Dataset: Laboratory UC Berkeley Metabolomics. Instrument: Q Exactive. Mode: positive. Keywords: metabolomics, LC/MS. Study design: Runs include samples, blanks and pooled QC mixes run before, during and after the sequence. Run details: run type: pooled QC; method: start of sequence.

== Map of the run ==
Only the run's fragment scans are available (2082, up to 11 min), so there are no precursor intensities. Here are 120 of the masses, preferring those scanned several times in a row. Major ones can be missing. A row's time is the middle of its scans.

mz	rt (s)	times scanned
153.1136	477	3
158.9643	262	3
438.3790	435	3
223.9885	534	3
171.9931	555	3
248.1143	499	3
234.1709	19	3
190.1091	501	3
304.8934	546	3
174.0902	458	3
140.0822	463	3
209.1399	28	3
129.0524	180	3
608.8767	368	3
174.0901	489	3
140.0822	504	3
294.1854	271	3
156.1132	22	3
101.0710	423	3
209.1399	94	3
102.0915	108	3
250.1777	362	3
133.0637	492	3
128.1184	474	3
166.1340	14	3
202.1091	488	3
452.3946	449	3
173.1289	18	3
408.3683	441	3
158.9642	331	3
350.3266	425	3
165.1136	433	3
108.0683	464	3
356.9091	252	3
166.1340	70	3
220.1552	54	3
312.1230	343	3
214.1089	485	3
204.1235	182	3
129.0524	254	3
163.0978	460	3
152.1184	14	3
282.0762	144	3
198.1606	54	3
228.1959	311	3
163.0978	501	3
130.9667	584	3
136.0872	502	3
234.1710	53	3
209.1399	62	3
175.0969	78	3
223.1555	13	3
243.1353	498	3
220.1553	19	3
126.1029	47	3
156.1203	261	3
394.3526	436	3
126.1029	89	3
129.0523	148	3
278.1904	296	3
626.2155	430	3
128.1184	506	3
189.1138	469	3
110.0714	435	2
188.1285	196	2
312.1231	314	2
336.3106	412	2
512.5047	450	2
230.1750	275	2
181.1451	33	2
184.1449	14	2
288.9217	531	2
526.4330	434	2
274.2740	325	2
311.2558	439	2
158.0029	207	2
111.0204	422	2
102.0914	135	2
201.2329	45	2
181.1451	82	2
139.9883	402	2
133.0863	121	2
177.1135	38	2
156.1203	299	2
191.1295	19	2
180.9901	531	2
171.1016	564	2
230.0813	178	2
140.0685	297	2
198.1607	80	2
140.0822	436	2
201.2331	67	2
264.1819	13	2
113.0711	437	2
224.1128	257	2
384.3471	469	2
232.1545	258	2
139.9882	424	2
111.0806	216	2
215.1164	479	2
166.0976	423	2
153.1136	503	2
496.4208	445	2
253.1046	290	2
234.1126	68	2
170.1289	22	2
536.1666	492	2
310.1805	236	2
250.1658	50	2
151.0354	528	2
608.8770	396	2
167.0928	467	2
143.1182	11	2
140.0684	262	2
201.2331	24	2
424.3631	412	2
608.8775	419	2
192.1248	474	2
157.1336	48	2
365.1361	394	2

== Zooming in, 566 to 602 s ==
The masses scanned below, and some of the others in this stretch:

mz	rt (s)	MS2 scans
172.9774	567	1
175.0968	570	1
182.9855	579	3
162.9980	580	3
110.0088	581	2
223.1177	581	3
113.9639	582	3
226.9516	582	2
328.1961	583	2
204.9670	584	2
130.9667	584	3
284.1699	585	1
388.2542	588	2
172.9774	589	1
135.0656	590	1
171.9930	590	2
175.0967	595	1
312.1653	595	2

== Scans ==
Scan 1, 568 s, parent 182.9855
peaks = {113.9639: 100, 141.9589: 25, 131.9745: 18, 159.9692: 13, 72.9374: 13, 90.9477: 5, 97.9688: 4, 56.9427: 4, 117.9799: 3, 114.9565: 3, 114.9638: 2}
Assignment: Reads as inorganic or metal-containing ion.

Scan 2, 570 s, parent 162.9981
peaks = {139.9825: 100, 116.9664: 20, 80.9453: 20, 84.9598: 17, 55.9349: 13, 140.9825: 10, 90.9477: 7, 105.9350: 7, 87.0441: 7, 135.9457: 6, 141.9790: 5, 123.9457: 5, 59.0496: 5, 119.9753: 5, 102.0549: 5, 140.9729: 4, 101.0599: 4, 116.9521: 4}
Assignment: Reads as inorganic or metal-containing ion.

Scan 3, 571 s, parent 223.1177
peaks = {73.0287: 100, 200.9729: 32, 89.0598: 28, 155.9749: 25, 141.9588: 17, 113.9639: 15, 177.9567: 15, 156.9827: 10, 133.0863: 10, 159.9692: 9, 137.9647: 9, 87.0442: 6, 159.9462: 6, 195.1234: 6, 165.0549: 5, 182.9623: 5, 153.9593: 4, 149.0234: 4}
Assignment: [M+H]+ of C9H18O6, probably 2-[2-[2-(2-hydroxyethoxy)ethoxy]ethoxy]ethyl formate, O=COCCOCCOCCOCCO.
Fragment ions: 73.0287 C3H5O2+; 87.0442 C4H7O2+; 89.0598 C4H9O2+ (*CCOCCO); 133.0863 C6H13O3+ (*CCOCCOCCO); 195.1234 C8H19O5+ (CO lost)
Candidates for C9H18O6 [M+H]+, with the chance of each: 2-[2-[2-(2-hydroxyethoxy)ethoxy]ethoxy]ethyl formate, O=COCCOCCOCCOCCO 75%; something else 25%

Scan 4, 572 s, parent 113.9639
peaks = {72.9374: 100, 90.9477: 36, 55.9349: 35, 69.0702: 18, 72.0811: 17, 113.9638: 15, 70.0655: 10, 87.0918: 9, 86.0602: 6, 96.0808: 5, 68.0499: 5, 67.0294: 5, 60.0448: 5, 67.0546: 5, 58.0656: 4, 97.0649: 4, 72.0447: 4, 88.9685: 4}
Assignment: Probably not a sample metabolite as such: iron adduct ion, FeC2H4NO+.

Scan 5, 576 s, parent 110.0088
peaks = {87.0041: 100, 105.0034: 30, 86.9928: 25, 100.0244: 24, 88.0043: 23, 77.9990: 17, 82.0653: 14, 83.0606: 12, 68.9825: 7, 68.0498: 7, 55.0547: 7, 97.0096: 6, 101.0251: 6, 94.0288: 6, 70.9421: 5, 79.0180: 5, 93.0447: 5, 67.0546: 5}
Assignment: Probably not a sample metabolite as such: magnesium adduct ion, MgC3H4NO2+.

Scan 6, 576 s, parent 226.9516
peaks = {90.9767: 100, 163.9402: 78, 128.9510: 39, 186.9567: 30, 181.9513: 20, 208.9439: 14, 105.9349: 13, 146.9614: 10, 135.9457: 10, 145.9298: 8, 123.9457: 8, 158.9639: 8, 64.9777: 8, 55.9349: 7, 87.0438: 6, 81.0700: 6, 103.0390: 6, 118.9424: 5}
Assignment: Reads as salt cluster ion.

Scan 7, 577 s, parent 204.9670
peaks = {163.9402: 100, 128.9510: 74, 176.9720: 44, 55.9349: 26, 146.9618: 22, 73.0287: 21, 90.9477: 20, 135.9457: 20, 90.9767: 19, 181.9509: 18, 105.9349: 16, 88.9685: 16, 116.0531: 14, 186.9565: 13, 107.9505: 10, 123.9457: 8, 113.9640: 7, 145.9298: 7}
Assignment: Reads as inorganic or metal-containing ion.

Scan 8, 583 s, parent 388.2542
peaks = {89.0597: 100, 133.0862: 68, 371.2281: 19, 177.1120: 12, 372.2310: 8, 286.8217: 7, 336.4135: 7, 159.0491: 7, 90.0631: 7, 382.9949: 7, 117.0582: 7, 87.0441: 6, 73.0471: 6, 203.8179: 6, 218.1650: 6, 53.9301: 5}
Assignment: [M+NH4]+ of C16H34O9, probably Octaethylene glycol, OCCOCCOCCOCCOCCOCCOCCOCCO.
Fragment ions: 87.0441 C4H7O2+; 89.0597 C4H9O2+ (*CCOCCO); 133.0862 C6H13O3+ (*CCOCCOCCO); 177.1120 C8H17O4+ (*CCOCCOCCOCCO); 371.2281 C16H35O9+ (NH3 lost)
Candidates for C16H34O9 [M+NH4]+, with the chance of each: Octaethylene glycol, OCCOCCOCCOCCOCCOCCOCCOCCO 87%; something else 13%

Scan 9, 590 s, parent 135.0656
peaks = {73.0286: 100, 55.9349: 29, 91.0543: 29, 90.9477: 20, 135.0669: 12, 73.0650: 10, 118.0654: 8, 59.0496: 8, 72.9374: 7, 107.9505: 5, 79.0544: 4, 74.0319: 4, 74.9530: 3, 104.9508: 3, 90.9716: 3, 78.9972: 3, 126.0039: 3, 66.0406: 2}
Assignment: Likely formula C5H10O4 ([M+H]+, ion C5H11O4+).
Fragment ions: 59.0496 C3H7O+ (C2H4O3 lost); 73.0286 C3H5O2+ (C2H6O2 lost); 73.0650 C4H9O+ (CH2O3 lost); 135.0669 C5H11O4+ (precursor)

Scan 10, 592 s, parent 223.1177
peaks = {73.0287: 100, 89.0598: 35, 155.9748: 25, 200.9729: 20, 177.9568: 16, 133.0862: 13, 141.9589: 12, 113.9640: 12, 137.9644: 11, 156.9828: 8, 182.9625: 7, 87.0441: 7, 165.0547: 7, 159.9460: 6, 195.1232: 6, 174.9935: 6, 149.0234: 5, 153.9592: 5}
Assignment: [M+H]+ of C9H18O6, probably 2-[2-[2-(2-hydroxyethoxy)ethoxy]ethoxy]ethyl formate, O=COCCOCCOCCOCCO. Class: Carboxylic acids and derivatives.
Fragment ions: 73.0287 C3H5O2+; 87.0441 C4H7O2+; 89.0598 C4H9O2+ (*CCOCCO); 133.0862 C6H13O3+ (*CCOCCOCCO); 195.1232 C8H19O5+ (CO lost)
Candidates for C9H18O6 [M+H]+, with the chance of each: 2-[2-[2-(2-hydroxyethoxy)ethoxy]ethoxy]ethyl formate, O=COCCOCCOCCOCCO 75%; something else 25%

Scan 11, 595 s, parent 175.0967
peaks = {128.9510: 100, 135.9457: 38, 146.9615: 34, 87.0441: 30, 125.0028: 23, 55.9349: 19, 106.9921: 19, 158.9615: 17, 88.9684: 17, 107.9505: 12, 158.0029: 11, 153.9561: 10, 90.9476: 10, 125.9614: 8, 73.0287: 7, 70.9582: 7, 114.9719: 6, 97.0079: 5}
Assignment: Best ion formula, uncertain: C8H15O4+. This spectrum alone may not be enough to confirm it. Some main peaks are unassigned, so the spectrum may be mixed.

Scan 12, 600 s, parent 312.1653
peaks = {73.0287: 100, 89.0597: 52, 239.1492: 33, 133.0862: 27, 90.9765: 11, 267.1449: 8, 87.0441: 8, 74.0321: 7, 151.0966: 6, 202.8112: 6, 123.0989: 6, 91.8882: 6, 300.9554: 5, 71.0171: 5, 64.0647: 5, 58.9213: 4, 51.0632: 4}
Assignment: Likely formula C12H22O8 ([M+NH4]+, ion C12H26NO8+). Class: Carboxylic acids and derivatives.
Fragment ions: 73.0287 C3H5O2+; 87.0441 C4H7O2+; 89.0597 C4H9O2+; 133.0862 C6H13O3+; 151.0966 C6H15O4+; 239.1492 C10H23O6+ (C2H3NO2 lost); 267.1449 C11H23O7+ (CH3NO lost)
Candidates for C12H22O8 [M+NH4]+, with the chance of each: O=COCCOCCOCCOCCOCCOC=O (in silico) 18%; something else 82%

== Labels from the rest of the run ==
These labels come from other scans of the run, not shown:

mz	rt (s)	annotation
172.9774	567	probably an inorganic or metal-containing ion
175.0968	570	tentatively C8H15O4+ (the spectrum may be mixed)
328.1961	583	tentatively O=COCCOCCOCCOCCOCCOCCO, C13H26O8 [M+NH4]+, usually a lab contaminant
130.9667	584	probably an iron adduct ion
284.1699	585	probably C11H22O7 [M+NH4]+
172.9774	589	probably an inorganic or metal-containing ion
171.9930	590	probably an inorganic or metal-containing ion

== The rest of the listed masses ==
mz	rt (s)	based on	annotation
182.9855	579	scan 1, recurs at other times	probably an inorganic or metal-containing ion (perhaps background, or a peak's tail)
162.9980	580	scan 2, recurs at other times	probably an inorganic or metal-containing ion (perhaps background, or a peak's tail)
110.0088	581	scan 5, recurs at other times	probably a magnesium adduct ion (perhaps background, or a peak's tail)
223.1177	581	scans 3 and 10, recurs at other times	likely 2-[2-[2-(2-hydroxyethoxy)ethoxy]ethoxy]ethyl formate, C9H18O6 [M+H]+, usually a lab contaminant (perhaps background, or a peak's tail)
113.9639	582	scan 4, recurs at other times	probably an iron adduct ion (perhaps background, or a peak's tail)
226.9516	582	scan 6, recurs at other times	probably a salt cluster ion (perhaps background, or a peak's tail)
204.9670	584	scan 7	probably an inorganic or metal-containing ion
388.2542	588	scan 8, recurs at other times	likely Octaethylene glycol, C16H34O9 [M+NH4]+, usually a lab contaminant (perhaps background, or a peak's tail)
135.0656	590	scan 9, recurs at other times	probably C5H10O4 [M+H]+ (perhaps background, or a peak's tail)
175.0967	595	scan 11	tentatively C8H15O4+ (the spectrum may be mixed)
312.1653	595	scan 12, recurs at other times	probably C12H22O8 [M+NH4]+ (perhaps background, or a peak's tail)